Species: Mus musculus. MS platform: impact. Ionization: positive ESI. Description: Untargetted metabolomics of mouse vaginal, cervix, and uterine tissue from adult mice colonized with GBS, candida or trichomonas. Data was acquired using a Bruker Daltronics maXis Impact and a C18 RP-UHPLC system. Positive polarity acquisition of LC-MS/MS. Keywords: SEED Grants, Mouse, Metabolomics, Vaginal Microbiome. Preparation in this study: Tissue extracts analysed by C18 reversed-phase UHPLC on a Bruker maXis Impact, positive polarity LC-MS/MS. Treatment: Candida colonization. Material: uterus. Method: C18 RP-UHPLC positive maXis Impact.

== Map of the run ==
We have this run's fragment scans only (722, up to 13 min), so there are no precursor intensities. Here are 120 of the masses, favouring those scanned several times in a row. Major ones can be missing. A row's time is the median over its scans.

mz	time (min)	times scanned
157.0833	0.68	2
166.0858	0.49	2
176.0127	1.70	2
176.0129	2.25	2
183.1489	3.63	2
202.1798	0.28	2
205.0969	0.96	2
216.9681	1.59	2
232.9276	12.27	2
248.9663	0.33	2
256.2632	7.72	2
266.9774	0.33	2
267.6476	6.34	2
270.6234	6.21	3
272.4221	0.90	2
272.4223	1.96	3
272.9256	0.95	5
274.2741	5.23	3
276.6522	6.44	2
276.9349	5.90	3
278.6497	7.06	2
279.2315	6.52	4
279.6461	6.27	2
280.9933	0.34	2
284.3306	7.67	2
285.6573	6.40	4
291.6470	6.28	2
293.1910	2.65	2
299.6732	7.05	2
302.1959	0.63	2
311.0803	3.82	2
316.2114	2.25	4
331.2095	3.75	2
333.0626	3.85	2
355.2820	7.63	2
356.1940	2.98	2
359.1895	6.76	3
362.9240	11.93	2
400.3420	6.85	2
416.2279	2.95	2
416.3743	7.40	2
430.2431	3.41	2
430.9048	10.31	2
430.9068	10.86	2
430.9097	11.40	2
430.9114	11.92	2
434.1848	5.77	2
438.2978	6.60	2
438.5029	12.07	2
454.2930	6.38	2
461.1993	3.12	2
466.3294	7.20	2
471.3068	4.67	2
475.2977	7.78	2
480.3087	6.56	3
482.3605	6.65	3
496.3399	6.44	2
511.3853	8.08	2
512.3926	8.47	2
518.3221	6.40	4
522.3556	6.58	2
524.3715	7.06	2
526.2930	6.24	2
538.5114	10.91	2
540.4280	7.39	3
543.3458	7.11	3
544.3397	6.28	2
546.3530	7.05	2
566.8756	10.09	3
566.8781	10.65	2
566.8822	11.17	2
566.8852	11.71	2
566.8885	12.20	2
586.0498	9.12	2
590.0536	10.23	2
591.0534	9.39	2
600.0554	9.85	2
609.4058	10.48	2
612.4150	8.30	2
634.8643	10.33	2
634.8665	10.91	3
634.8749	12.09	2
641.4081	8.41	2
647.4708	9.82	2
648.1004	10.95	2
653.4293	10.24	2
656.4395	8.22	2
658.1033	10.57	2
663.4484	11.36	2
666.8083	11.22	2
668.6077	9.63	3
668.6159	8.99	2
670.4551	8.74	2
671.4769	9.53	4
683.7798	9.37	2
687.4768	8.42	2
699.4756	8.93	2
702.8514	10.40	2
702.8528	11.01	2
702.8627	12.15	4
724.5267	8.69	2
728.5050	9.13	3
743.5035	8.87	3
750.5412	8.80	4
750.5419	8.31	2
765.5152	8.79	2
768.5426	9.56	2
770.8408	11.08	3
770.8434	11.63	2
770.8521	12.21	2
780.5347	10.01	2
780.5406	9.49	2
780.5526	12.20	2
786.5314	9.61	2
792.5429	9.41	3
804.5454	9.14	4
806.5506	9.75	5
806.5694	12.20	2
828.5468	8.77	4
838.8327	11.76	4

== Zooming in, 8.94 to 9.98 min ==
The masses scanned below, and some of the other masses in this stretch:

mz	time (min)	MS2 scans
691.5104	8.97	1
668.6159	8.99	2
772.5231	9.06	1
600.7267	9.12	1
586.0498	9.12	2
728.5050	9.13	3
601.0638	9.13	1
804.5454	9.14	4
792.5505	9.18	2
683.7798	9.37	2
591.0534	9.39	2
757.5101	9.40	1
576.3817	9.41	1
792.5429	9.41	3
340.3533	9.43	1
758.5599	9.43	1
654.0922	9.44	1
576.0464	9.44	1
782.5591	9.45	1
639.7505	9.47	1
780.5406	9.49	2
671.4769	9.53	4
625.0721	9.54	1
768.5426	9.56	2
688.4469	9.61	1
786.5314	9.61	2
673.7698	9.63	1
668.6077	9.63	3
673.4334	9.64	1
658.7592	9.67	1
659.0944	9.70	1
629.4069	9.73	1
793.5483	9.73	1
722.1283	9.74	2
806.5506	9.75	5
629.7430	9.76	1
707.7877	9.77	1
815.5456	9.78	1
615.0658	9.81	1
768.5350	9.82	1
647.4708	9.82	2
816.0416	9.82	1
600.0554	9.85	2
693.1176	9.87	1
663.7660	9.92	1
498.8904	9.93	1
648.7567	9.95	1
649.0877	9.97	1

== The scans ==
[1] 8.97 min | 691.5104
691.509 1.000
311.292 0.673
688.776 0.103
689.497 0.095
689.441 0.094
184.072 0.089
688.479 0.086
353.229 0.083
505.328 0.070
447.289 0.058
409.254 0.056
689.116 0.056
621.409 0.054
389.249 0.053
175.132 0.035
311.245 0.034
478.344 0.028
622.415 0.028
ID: Tentative composition C39H72NaO8+. A better scan would help confirm this.

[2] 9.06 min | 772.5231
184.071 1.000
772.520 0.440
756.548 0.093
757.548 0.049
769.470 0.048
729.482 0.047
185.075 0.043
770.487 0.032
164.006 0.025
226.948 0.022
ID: Tentative composition C43H76NNaO7P+. Another ion of the same compound would help confirm this. Confidence 0.82.
Annotated peaks: 729.482: C41H71NaO7P+ (loss of C2H5N); 772.520: C43H76NNaO7P+ (precursor)

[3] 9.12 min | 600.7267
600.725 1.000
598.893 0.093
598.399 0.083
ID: Reads as inorganic or metal-containing ion. A better scan would help confirm this. Confidence 0.78.

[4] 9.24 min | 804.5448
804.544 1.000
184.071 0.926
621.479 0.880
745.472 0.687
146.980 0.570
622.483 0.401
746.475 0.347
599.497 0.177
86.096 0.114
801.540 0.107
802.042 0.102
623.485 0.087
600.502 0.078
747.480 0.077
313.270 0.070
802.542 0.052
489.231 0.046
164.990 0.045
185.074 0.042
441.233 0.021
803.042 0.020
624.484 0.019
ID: Mass differences fit C3H9N to 745.472. No formula scored well. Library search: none.

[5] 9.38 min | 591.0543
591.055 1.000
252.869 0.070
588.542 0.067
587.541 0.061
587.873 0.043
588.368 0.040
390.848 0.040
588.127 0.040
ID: Reads as inorganic or metal-containing ion. Confidence 0.80.

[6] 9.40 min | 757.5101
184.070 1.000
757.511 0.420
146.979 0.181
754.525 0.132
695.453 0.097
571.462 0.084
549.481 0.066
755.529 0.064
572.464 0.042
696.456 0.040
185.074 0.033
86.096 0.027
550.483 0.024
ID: Tentative composition C40H74N2O9P+. A better scan would help confirm this.

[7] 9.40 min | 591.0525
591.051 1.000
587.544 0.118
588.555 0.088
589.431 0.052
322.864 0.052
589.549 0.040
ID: Reads as inorganic or metal-containing ion. Confidence 0.65.

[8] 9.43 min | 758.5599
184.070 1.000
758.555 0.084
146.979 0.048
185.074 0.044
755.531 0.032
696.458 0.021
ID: Tentative composition C42H79NO8P+. What was isolated is the M+2 isotope of that ion.

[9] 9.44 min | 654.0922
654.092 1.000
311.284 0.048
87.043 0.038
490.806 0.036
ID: Reads as inorganic or metal-containing ion. A better scan would help confirm this. Confidence 0.76.

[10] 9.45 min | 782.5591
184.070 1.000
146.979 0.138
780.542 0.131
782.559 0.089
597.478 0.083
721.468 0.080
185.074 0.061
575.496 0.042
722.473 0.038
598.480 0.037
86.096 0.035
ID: Tentative composition C42H80NNaO8P+. What was isolated is the M+2 isotope of that ion. Confidence 0.76.

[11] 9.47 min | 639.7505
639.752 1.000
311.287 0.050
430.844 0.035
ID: Reads as inorganic or metal-containing ion. A better scan would help confirm this. Confidence 0.77.

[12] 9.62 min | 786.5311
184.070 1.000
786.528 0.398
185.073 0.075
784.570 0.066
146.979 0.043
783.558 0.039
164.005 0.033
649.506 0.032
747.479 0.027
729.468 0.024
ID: Tentative composition C42H77NO10P+. A better scan would help confirm this.

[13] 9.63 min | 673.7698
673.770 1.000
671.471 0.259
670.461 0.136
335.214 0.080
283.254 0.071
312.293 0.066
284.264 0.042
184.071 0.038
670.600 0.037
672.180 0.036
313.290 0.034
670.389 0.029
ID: Reads as inorganic or metal-containing ion. A better scan would help confirm this. Confidence 0.61.

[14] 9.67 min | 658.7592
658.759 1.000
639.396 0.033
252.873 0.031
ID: Reads as inorganic or metal-containing ion. A better scan would help confirm this. Confidence 0.76.

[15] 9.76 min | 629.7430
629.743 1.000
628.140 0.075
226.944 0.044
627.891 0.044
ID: Reads as inorganic or metal-containing ion. Confidence 0.80.

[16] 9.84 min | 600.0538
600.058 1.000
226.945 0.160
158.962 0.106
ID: Reads as inorganic or metal-containing ion. A better scan would help confirm this. Confidence 0.78.

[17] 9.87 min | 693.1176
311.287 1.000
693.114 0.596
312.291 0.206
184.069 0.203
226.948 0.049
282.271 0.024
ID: Reads as inorganic or metal-containing ion. A better scan would help confirm this. Confidence 0.69.

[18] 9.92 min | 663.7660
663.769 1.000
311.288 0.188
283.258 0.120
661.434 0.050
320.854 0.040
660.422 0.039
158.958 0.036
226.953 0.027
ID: Reads as inorganic or metal-containing ion. A better scan would help confirm this. Confidence 0.78.

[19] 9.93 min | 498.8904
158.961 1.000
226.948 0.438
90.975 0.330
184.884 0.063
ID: Reads as inorganic or metal-containing ion. Confidence 0.80.

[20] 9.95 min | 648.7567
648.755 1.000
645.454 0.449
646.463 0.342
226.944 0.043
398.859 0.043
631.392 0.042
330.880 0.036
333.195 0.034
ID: Reads as inorganic or metal-containing ion. A better scan would help confirm this. Confidence 0.78.

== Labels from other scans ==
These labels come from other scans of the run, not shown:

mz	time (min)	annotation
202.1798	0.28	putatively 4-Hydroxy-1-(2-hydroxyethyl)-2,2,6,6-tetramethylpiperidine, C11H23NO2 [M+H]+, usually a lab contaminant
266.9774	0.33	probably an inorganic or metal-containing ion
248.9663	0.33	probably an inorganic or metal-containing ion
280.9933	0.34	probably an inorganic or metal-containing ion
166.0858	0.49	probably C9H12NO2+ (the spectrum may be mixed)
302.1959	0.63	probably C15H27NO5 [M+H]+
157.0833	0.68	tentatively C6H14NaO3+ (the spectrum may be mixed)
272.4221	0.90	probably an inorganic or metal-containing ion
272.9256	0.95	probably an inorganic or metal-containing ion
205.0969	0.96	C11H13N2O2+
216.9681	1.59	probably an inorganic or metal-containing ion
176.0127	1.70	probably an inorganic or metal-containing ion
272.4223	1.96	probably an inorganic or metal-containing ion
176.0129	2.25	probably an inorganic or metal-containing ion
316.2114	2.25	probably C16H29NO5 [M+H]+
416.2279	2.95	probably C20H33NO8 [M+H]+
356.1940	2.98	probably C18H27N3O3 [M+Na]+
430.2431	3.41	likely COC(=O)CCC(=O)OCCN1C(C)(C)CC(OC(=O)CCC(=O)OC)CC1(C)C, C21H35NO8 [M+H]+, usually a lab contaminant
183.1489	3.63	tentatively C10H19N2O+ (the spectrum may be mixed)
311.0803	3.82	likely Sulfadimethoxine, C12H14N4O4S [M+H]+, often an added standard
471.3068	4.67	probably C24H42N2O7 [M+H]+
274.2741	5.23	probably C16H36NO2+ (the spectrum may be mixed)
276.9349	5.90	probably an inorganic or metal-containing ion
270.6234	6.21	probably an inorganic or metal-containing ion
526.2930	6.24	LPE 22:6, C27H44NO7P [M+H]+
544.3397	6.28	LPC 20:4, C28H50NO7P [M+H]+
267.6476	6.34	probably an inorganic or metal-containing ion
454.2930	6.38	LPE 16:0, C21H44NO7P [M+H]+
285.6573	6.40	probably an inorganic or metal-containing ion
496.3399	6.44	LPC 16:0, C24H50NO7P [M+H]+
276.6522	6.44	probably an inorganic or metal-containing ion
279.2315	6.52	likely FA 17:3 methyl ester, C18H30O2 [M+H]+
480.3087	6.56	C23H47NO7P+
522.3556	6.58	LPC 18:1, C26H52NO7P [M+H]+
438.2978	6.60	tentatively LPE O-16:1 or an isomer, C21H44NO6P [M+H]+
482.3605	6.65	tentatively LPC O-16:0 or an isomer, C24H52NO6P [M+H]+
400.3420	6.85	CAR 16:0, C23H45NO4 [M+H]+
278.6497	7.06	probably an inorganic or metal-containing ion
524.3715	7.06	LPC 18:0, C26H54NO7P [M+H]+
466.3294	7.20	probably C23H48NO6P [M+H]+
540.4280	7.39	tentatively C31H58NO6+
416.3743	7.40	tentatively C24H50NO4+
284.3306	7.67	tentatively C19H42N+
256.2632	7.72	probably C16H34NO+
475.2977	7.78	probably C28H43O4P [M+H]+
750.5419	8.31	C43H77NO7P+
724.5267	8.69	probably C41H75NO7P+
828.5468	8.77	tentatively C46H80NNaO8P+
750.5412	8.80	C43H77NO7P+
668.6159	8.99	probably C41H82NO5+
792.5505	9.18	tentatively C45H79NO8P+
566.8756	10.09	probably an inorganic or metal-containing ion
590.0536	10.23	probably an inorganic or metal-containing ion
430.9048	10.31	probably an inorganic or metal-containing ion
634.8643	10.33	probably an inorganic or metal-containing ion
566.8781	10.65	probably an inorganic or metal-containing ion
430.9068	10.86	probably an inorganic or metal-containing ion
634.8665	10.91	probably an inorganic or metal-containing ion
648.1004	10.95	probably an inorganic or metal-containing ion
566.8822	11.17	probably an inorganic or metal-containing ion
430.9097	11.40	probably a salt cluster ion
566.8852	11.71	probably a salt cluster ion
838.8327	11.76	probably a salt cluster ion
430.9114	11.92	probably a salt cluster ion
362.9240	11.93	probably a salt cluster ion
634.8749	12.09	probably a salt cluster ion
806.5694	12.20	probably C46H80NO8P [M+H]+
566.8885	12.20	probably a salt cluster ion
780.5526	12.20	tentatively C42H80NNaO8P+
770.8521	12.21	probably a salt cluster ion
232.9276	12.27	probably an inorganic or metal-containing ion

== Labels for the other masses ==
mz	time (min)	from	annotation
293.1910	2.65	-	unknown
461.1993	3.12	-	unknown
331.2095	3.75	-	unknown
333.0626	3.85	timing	probably [M+Na]+ of the molecule that gives 311.0803 (likely Sulfadimethoxine), often an added standard
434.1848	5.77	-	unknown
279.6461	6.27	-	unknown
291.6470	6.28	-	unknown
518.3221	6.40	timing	probably [M+Na]+ of the molecule that gives 496.3399 (LPC 16:0)
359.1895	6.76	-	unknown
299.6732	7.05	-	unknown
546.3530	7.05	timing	probably [M+Na]+ of the molecule that gives 524.3715 (LPC 18:0)
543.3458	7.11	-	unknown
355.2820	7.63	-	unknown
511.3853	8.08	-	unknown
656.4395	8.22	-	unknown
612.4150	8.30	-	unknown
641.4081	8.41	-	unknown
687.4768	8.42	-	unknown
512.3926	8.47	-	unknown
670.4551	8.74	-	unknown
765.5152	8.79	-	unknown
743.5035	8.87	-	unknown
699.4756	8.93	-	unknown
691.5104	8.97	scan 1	tentatively C39H72NaO8+
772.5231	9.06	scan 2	tentatively C43H76NNaO7P+
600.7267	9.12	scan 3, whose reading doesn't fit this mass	unknown
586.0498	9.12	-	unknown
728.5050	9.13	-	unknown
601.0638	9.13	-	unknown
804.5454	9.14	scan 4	unknown
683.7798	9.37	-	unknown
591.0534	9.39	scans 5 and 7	probably an inorganic or metal-containing ion
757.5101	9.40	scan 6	tentatively C40H74N2O9P+
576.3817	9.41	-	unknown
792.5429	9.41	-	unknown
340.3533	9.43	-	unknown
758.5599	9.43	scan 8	perhaps an isotope peak of C42H79NO8P+
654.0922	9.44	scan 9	probably an inorganic or metal-containing ion
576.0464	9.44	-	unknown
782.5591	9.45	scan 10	perhaps an isotope peak of C42H80NNaO8P+
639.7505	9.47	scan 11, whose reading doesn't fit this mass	unknown
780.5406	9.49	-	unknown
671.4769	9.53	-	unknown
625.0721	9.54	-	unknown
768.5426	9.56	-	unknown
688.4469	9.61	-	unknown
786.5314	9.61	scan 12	tentatively C42H77NO10P+
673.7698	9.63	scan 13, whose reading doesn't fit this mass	unknown
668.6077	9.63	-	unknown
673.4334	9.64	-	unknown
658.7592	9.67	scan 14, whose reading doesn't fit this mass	unknown
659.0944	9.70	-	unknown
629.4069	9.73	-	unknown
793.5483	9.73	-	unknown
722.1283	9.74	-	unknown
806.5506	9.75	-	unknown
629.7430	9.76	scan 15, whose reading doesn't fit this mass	unknown
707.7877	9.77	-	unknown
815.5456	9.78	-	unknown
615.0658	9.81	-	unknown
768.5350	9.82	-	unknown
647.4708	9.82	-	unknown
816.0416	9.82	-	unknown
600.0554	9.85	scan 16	probably an inorganic or metal-containing ion
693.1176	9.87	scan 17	probably an inorganic or metal-containing ion
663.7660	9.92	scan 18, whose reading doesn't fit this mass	unknown
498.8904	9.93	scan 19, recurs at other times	probably an inorganic or metal-containing ion (perhaps background, or a peak's tail)
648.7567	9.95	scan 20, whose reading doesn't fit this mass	unknown
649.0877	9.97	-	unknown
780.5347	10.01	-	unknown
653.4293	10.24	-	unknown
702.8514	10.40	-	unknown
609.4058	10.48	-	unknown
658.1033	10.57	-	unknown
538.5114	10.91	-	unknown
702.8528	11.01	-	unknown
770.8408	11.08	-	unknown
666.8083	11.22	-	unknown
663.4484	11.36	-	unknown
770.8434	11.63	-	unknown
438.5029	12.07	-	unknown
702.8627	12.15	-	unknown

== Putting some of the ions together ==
- At 3.82 min, 2 masses probably come from one molecule, likely Sulfadimethoxine (C12H14N4O4S), often an added standard: 311.0803 [M+H]+ and 333.0626 [M+Na]+.
- At 6.44 min, 2 masses probably come from one molecule, LPC 16:0 (C24H50NO7P): 496.3399 [M+H]+ and 518.3221 [M+Na]+.
- At 7.06 min, 2 masses probably come from one molecule, LPC 18:0 (C26H54NO7P): 524.3715 [M+H]+ and 546.3530 [M+Na]+.